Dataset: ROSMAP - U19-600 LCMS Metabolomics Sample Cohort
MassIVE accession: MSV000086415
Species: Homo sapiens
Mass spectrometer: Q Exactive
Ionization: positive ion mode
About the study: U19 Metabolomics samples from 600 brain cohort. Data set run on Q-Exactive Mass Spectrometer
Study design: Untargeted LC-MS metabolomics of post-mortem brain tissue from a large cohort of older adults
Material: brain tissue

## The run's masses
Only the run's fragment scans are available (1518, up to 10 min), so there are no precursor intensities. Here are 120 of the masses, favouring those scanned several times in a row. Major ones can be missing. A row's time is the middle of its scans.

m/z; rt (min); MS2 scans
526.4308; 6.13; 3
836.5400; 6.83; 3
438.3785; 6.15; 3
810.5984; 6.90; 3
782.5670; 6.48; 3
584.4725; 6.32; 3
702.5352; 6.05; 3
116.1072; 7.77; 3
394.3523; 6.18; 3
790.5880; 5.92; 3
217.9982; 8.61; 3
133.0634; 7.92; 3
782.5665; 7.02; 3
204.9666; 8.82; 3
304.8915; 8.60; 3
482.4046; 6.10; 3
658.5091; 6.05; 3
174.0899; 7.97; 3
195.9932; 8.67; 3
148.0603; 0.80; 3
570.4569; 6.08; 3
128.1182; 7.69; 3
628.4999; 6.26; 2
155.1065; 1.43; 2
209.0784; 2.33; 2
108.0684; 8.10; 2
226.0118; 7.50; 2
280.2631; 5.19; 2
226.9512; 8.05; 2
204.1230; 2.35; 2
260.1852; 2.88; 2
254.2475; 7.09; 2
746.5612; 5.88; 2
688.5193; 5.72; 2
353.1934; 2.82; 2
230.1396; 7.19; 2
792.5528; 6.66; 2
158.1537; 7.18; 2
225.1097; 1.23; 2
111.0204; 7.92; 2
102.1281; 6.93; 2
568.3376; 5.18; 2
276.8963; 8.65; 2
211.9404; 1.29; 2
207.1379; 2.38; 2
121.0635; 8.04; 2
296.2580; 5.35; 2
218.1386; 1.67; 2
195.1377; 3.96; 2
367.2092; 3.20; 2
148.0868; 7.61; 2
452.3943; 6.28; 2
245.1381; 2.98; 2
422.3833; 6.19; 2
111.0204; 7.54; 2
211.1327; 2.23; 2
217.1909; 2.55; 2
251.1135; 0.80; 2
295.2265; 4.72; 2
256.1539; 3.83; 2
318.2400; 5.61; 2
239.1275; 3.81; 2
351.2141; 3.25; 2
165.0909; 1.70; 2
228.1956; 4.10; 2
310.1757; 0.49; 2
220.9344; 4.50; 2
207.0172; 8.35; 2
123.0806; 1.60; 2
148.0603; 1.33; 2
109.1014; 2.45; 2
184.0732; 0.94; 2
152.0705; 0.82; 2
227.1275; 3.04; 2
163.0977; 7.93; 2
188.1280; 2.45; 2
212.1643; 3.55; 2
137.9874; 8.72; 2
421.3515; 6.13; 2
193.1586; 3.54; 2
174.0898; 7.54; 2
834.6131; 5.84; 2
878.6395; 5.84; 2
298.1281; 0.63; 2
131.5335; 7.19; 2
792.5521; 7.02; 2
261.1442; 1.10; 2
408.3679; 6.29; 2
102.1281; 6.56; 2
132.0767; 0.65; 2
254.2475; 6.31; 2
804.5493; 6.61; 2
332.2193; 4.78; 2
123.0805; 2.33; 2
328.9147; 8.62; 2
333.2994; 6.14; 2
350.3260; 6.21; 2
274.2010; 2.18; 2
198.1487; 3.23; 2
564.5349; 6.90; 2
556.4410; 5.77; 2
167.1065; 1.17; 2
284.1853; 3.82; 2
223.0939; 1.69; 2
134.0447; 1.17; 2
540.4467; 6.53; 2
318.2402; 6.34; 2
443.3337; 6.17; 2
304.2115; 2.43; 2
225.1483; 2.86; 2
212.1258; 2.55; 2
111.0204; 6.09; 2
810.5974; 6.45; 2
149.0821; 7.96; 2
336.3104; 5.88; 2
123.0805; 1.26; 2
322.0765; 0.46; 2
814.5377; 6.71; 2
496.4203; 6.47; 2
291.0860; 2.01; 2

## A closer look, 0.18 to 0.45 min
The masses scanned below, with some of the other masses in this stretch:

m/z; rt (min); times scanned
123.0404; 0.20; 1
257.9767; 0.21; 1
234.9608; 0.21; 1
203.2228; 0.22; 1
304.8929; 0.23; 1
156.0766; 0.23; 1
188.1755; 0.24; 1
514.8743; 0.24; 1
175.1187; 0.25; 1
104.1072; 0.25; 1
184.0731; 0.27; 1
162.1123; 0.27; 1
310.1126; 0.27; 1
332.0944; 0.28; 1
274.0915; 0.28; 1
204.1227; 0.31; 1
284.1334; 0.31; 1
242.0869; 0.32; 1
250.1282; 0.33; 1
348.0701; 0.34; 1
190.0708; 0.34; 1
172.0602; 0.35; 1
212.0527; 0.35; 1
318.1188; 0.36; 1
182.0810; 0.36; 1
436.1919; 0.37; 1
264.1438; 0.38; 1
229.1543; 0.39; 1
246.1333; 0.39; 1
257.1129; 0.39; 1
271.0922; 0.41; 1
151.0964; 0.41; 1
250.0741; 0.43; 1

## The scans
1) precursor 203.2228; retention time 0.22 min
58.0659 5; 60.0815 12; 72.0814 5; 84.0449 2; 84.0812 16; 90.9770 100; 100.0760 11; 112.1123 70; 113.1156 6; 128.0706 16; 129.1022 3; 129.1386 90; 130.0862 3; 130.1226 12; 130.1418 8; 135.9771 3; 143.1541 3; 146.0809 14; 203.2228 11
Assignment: [M+H]+ of C10H26N4, probably Spermine, NCCCNCCCCNCCCN.

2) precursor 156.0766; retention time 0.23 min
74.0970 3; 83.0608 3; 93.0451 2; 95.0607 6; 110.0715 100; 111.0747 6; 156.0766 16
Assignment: Best structure, with high confidence: histidine, NC(Cc1c[nH]cn1)C(=O)O (C6H9N3O2, [M+H]+). Confidence 0.91.
Fragment ions: 95.0607 C5H7N2+; 110.0715 C5H8N3+ histidine immonium; 156.0766 C6H10N3O2+ precursor
Possible structures for C6H9N3O2 [M+H]+ (probability): histidine, NC(Cc1c[nH]cn1)C(=O)O (0.91); not listed (0.09)

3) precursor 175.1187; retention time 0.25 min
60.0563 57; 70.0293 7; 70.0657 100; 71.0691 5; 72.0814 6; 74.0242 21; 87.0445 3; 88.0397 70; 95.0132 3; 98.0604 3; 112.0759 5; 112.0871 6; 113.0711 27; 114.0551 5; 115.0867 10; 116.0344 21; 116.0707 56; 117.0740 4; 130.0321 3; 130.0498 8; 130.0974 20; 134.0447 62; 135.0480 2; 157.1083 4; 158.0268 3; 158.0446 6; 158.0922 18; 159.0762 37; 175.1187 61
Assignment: Ion C6H15N4O2+, likely [M+H]+ of C6H14N4O2; structure open. Confidence 0.96.
Fragment ions: 70.0293 C3H4NO+; 70.0657 C4H8N+; 72.0814 C4H10N+; 74.0242 C2H4NO2+; 88.0397 C3H6NO2+; 112.0871 C5H10N3+; 113.0711 C5H9N2O+; 114.0551 C5H8NO2+; 115.0867 C5H11N2O+; 116.0707 C5H10NO2+; 130.0974 C5H12N3O+; 158.0922 C6H12N3O2+; 175.1187 C6H15N4O2+ precursor
Possible structures for C6H14N4O2 [M+H]+ (probability): Arginine, NC(N)=NCCCC(N)C(=O)O (0.49); not listed (0.51)

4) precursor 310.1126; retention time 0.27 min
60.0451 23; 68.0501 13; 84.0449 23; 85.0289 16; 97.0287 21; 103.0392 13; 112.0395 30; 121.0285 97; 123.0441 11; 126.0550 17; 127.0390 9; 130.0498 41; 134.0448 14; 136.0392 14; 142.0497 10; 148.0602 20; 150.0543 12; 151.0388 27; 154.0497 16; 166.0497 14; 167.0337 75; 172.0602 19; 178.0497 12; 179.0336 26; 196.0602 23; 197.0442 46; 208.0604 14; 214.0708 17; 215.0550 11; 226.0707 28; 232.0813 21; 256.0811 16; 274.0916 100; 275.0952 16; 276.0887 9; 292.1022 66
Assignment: Putatively N-acetylneuraminate (C11H19NO9, [M+H]+): CC(O)=NC1C(O)CC(O)(C(=O)O)OC1C(O)C(O)CO Could also be Aceneuramic acid (CC(=O)NC(C(O)CC(=O)C(=O)O)C(O)C(O)C(O)CO).
Fragment ions: 60.0451 C2H6NO+; 68.0501 C4H6N+; 84.0449 C4H6NO+; 85.0289 C4H5O2+; 103.0392 C4H7O3+; 112.0395 C5H6NO2+; 121.0285 C7H5O2+; 123.0441 C7H7O2+; 126.0550 C6H8NO2+; 130.0498 C5H8NO3+; 136.0392 C7H6NO2+; 150.0543 C8H8NO2+; 151.0388 C8H7O3+; 154.0497 C7H8NO3+; 166.0497 C8H8NO3+; 167.0337 C8H7O4+; 172.0602 C7H10NO4+; 178.0497 C9H8NO3+; 179.0336 C9H7O4+; 196.0602 C9H10NO4+; 197.0442 C9H9O5+; 214.0708 C9H12NO5+; 215.0550 C9H11O6+; 232.0813 C9H14NO6+

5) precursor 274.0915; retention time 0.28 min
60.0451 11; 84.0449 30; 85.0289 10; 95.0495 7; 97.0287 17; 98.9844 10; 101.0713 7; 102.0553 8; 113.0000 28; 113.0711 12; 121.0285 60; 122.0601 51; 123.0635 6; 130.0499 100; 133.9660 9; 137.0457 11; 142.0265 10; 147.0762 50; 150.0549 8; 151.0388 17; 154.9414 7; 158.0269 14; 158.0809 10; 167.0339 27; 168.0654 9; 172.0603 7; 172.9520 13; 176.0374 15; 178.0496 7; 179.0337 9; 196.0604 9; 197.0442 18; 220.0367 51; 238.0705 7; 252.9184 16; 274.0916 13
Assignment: Appears at about the same time as scan 4, and together they fit one molecule, C11H19NO9, as [M+H]+ there and [M+H-2H2O]+ here. The ion is then C11H16NO7+.
Fragment ions: 60.0451 C2H6NO+; 84.0449 C4H6NO+; 85.0289 C4H5O2+; 95.0495 C6H7O+; 97.0287 C5H5O2+; 102.0553 C4H8NO2+; 121.0285 C7H5O2+; 122.0601 C7H8NO+; 130.0499 C5H8NO3+; 137.0457 C4H9O5+; 142.0265 C6H6O4+•; 150.0549 C8H8NO2+; 151.0388 C8H7O3+; 158.0809 C7H12NO3+; 167.0339 C8H7O4+; 168.0654 C8H10NO3+; 172.0603 C7H10NO4+; 178.0496 C9H8NO3+; 179.0337 C9H7O4+; 196.0604 C9H10NO4+; 197.0442 C9H9O5+; 220.0367 C11H8O5+•; 274.0916 C11H16NO7+ precursor

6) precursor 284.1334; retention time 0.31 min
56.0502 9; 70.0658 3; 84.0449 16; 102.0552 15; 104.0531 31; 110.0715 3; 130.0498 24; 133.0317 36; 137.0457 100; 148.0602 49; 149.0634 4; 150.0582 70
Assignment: Best ion formula, uncertain: C10H22NO8+. This ion alone may not settle the call. Confidence 0.89.
Fragment ions: 56.0502 C3H6N+; 84.0449 C4H6NO+; 102.0552 C4H8NO2+; 130.0498 C5H8NO3+; 137.0457 C4H9O5+; 148.0602 C5H10NO4+

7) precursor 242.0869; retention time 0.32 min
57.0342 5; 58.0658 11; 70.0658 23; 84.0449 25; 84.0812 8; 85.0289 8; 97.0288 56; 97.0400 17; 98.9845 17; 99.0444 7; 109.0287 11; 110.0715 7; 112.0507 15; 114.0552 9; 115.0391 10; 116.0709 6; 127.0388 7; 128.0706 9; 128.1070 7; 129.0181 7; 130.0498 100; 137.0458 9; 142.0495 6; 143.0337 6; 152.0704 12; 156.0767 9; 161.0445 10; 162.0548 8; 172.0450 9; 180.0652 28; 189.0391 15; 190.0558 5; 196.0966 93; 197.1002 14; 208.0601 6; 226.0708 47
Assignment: Best ion formula, uncertain: C7H16NO8+. This spectrum alone may not be enough to confirm it. Confidence 0.55.
Fragment ions: 57.0342 C3H5O+; 85.0289 C4H5O2+; 97.0288 C5H5O2+; 99.0444 C5H7O2+; 109.0287 C6H5O2+; 115.0391 C5H7O3+; 127.0388 C6H7O3+; 129.0181 C5H5O4+; 143.0337 C6H7O4+; 161.0445 C6H9O5+; 172.0450 C3H10NO7+; 189.0391 C7H9O6+

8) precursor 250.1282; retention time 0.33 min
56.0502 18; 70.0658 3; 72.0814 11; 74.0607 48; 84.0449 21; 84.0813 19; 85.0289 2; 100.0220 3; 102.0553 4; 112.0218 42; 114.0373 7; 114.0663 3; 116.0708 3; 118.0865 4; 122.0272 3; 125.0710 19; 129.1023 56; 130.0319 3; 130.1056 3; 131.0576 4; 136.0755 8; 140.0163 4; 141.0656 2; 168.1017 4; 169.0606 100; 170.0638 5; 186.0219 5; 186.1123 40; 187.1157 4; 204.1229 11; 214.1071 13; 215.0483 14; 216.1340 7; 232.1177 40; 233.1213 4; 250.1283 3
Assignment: Best ion formula, uncertain: C10H20NO6+. Some main peaks are unassigned, so the spectrum may be mixed.

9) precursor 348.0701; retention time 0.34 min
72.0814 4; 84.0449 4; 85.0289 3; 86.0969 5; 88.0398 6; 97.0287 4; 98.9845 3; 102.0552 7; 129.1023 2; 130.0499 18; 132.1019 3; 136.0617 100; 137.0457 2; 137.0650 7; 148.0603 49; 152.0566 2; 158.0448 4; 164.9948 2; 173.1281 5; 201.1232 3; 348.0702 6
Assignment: Ion C10H15N5O7P+, likely [M+H]+ of C10H14N5O7P; structure open. Confidence 0.96. Likely class: Purine nucleotides.
Fragment ions: 84.0449 C4H6NO+; 86.0969 C5H12N+; 88.0398 C3H6NO2+; 102.0552 C4H8NO2+; 130.0499 C5H8NO3+; 148.0603 C5H10NO4+; 158.0448 C6H8NO4+; 348.0702 C10H15N5O7P+ precursor
Possible structures for C10H14N5O7P [M+H]+ (probability): 2'-Adenylic acid, Nc1ncnc2c1ncn2C1OC(CO)C(O)C1OP(=O)(O)O (0.48); 3'-AMP, Nc1ncnc2c1ncn2C1OC(CO)C(OP(=O)(O)O)C1O (0.12); Nc1ncnc2c1ncn2C1OC(CO)C2OP(O)(O)(O)OC21 (0.06); adenosine 5'-monophosphate, Nc1ncnc2c1ncn2C1OC(COP(=O)(O)O)C(O)C1O (0.04); Nc1ncnc2c1ncn2C1OC(CO)C(O)(P(=O)(O)O)C1O (0.04); not listed (0.26)

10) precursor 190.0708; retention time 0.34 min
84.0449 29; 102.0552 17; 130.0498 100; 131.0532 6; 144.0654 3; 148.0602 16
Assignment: N-acetyl-dl-glutamic acid, C7H11NO5, [M+H]+, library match (level 2). SMILES CC(O)=NC(CCC(=O)O)C(=O)O.
Fragment ions: 84.0449 C4H6NO+; 102.0552 C4H8NO2+; 130.0498 C5H8NO3+ (*CC(N=C(C)O)C(=O)O); 144.0654 C6H10NO3+; 148.0602 C5H10NO4+

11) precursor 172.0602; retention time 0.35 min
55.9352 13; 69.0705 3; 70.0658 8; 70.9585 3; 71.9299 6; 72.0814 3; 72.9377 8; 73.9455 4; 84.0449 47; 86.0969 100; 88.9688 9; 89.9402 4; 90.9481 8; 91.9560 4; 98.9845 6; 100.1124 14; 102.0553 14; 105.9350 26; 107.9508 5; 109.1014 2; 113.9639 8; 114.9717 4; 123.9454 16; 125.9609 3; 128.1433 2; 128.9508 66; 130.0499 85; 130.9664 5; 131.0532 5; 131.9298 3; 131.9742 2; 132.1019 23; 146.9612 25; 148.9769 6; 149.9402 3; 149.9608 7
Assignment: The ion is C7H10NO4+. This ion alone may not settle the call. Some main peaks are unassigned, so the spectrum may be mixed.

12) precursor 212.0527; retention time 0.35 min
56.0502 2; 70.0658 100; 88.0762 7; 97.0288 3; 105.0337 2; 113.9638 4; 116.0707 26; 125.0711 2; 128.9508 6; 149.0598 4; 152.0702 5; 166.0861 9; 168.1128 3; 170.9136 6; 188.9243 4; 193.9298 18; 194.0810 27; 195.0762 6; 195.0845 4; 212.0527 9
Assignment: Appears at about the same time as scan 10, and together they fit one molecule, C7H11NO5, as [M+H]+ there and [M+Na]+ here. So this ion is probably C7H11NNaO5+.
Fragment ions: 70.0658 C4H8N+; 88.0762 C4H10NO+; 116.0707 C5H10NO2+; 212.0527 C7H11NNaO5+ precursor

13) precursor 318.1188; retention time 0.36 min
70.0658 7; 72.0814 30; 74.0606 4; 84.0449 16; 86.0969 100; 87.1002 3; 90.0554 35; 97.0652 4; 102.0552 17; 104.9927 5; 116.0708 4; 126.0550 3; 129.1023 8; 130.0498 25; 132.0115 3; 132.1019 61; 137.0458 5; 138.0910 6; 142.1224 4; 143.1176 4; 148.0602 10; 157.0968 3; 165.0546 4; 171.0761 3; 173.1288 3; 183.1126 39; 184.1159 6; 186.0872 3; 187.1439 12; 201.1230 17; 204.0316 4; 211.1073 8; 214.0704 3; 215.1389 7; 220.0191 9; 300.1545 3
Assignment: Fragments with one fitting formula: 132.1019 C6H14NO2+, 130.0498 C5H8NO3+, 129.1023 C6H13N2O+, 102.0552 C4H8NO2+, 90.0554 C3H8NO2+, 86.0969 C5H12N+, 84.0449 C4H6NO+, 72.0814 C4H10N+. Formula: undetermined. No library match.

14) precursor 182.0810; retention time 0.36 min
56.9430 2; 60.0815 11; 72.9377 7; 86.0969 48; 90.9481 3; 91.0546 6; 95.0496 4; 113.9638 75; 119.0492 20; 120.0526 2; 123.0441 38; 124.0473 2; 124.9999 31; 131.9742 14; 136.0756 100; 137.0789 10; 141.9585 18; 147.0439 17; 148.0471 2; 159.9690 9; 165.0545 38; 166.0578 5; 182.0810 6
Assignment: [M+H]+ of C9H11NO3, probably Tyrosine, NC(Cc1ccc(O)cc1)C(=O)O. Confidence 0.70.
Fragment ions: 91.0546 C7H7+ benzyl/tropylium; 119.0492 C8H7O+; 123.0441 C7H7O2+; 136.0756 C8H10NO+ tyrosine immonium; 147.0439 C9H7O2+; 165.0545 C9H9O3+; 182.0810 C9H12NO3+ precursor
Possible structures for C9H11NO3 [M+H]+ (probability): Tyrosine, NC(Cc1ccc(O)cc1)C(=O)O (0.70); not listed (0.30)

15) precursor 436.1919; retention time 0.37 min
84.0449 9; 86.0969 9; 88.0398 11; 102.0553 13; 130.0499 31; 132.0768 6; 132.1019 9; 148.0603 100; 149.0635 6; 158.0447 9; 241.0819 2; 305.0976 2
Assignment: Fragments with one fitting formula: 132.1019 C6H14NO2+, 130.0499 C5H8NO3+, 102.0553 C4H8NO2+, 88.0398 C3H6NO2+, 86.0969 C5H12N+, 84.0449 C4H6NO+. Formula: undetermined. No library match.

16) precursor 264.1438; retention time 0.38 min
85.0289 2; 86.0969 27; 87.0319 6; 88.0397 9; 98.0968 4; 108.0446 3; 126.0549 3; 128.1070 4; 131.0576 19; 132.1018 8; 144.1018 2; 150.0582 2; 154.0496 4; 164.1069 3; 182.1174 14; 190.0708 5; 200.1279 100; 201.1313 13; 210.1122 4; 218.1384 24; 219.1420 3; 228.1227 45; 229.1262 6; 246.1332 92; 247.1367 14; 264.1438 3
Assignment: Ion C11H22NO6+, likely [M+H]+ of C11H21NO6; structure open. Confidence 0.99.
Fragment ions: 86.0969 C5H12N+; 88.0397 C3H6NO2+; 128.1070 C7H14NO+; 132.1018 C6H14NO2+; 182.1174 C10H16NO2+; 190.0708 C7H12NO5+; 200.1279 C10H18NO3+; 218.1384 C10H20NO4+; 228.1227 C11H18NO4+; 246.1332 C11H20NO5+; 264.1438 C11H22NO6+ precursor
Possible structures for C11H21NO6 [M+H]+ (probability): CC(C)CC(NCC(=O)C(O)C(O)CO)C(=O)O (0.19); CC(C)CC(NCC1(O)OCC(O)C1O)C(=O)O (in silico) (0.06); not listed (0.75)

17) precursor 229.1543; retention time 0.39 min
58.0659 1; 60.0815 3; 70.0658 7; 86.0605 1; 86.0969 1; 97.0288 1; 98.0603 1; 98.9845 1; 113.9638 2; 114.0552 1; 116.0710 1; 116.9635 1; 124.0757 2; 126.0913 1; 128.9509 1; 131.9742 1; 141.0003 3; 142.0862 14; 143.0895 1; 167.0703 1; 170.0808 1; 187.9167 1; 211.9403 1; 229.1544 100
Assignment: Tentatively Tmap, CC(C(=O)N1CCCC1C(=O)[O-])[N+](C)(C)C (C11H21N2O3, [M]+). Confidence 0.68.
Fragment ions: 58.0659 C3H8N+; 60.0815 C3H10N+; 70.0658 C4H8N+; 86.0605 C4H8NO+; 86.0969 C5H12N+; 97.0288 C5H5O2+; 114.0552 C5H8NO2+; 116.0710 C5H10NO2+; 124.0757 C7H10NO+; 126.0913 C7H12NO+; 142.0862 C7H12NO2+; 170.0808 C8H12NO3+; 229.1544 C11H21N2O3+ precursor
Possible structures for C11H20N2O3 [M]+ (probability): Tmap, CC(C(=O)N1CCCC1C(=O)[O-])[N+](C)(C)C (0.68); not listed (0.32)

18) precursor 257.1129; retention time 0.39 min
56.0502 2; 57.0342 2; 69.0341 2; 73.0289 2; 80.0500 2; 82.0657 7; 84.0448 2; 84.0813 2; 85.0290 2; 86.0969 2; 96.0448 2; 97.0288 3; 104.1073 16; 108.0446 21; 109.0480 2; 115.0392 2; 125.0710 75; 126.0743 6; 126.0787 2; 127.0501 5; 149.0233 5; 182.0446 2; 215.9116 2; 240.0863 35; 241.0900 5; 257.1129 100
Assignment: Tentatively 1-(beta-Ribofuranosyl)-1,4-dihydronicotinamide, NC(=O)C1=CN(C2OC(CO)C(O)C2O)C=CC1 (C11H16N2O5, [M+H]+). Confidence 0.53.
Fragment ions: 82.0657 C5H8N+; 97.0288 C5H5O2+; 104.1073 C5H14NO+; 108.0446 C6H6NO+; 125.0710 C6H9N2O+; 127.0501 C5H7N2O2+; 149.0233 C8H5O3+; 240.0863 C11H14NO5+; 257.1129 C11H17N2O5+ precursor
Possible structures for C11H16N2O5 [M+H]+ (probability): 1-(beta-Ribofuranosyl)-1,4-dihydronicotinamide, NC(=O)C1=CN(C2OC(CO)C(O)C2O)C=CC1 (0.53); O=C(NC1OC(CO)C(O)C1O)C1=CN=CCC1 (0.04); not listed (0.43)

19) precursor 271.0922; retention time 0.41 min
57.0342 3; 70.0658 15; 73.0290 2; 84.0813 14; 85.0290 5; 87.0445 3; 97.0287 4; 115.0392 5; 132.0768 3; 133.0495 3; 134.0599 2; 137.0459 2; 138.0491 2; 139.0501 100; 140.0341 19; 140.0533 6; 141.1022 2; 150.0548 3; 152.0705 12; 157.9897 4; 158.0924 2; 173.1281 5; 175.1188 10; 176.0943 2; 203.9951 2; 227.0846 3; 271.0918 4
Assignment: Ion C11H15N2O6+, likely [M+H]+ of C11H14N2O6; structure open. Confidence 0.81.
Fragment ions: 70.0658 C4H8N+; 84.0813 C5H10N+; 85.0290 C4H5O2+; 97.0287 C5H5O2+; 115.0392 C5H7O3+; 139.0501 C6H7N2O2+; 140.0341 C6H6NO3+; 152.0705 C8H10NO2+; 271.0918 C11H15N2O6+ precursor
Possible structures for C11H14N2O6 [M+H]+ (probability): 1 Beta-ribofuranosylpyridin-4-one 3-carboxamide, NC(=O)c1cn(C2OC(CO)C(O)C2O)ccc1=O (0.13); not listed (0.87)

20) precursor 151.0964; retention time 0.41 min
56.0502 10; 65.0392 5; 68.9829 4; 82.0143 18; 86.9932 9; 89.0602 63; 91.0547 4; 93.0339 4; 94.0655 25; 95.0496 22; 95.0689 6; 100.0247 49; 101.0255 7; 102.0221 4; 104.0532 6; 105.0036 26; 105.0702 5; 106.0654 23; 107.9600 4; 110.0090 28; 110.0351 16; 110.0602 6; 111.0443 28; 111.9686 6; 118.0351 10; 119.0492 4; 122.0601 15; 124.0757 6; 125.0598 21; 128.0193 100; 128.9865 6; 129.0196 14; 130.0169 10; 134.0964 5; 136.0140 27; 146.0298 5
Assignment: The ion is C6H15O4+. Some main peaks are unassigned, so the spectrum may be mixed.

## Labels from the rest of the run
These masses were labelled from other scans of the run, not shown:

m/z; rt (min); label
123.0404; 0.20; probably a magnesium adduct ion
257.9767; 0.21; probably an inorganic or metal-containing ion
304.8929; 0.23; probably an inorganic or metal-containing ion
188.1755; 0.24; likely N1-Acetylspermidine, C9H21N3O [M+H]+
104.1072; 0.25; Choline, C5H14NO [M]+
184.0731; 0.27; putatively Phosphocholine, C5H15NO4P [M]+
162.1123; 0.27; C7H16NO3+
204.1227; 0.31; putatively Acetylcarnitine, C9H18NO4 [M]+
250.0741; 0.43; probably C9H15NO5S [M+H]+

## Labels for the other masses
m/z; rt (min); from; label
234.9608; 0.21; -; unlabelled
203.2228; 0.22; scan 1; likely Spermine, C10H26N4 [M+H]+
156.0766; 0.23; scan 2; histidine, C6H9N3O2 [M+H]+
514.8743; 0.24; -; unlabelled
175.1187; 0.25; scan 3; probably C6H14N4O2 [M+H]+
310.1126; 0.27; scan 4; putatively N-acetylneuraminate or an isomer, C11H19NO9 [M+H]+
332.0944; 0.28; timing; probably [M+Na]+ of the molecule that gives 310.1126 (putatively N-acetylneuraminate or an isomer)
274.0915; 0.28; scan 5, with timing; probably [M+H-2H2O]+ of the molecule that gives 310.1126 (putatively N-acetylneuraminate or an isomer)
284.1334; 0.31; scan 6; tentatively C10H22NO8+
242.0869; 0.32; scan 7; tentatively C7H16NO8+
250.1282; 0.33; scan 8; tentatively C10H20NO6+ (the spectrum may be mixed)
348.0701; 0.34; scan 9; probably C10H14N5O7P [M+H]+
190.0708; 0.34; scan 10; putatively N-acetyl-dl-glutamic acid, C7H11NO5 [M+H]+
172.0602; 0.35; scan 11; probably C7H10NO4+ (the spectrum may be mixed)
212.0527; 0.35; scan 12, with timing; probably [M+Na]+ of the molecule that gives 190.0708 (putatively N-acetyl-dl-glutamic acid)
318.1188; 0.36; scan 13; unlabelled
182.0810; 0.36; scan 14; likely Tyrosine, C9H11NO3 [M+H]+
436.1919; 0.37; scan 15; unlabelled
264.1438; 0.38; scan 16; probably C11H21NO6 [M+H]+
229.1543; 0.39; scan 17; tentatively Tmap, C11H21N2O3 [M]+
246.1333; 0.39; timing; probably [M+H-H2O]+ of the molecule that gives 264.1438 (C11H21NO6)
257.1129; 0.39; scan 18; tentatively 1-(beta-Ribofuranosyl)-1,4-dihydronicotinamide, C11H16N2O5 [M+H]+
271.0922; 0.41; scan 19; probably C11H14N2O6 [M+H]+
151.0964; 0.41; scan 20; probably C6H15O4+ (the spectrum may be mixed)

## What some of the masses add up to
- At 0.27 min, 3 masses probably come from one molecule, putatively N-acetylneuraminate or an isomer (C11H19NO9): 310.1126 [M+H]+, 332.0944 [M+Na]+ and 274.0915 [M+H-2H2O]+.
- At 0.34 min, 2 masses probably come from one molecule, putatively N-acetyl-dl-glutamic acid (C7H11NO5): 190.0708 [M+H]+ and 212.0527 [M+Na]+.
- At 0.38 min, 2 masses probably come from one molecule, C11H21NO6: 264.1438 [M+H]+ and 246.1333 [M+H-H2O]+.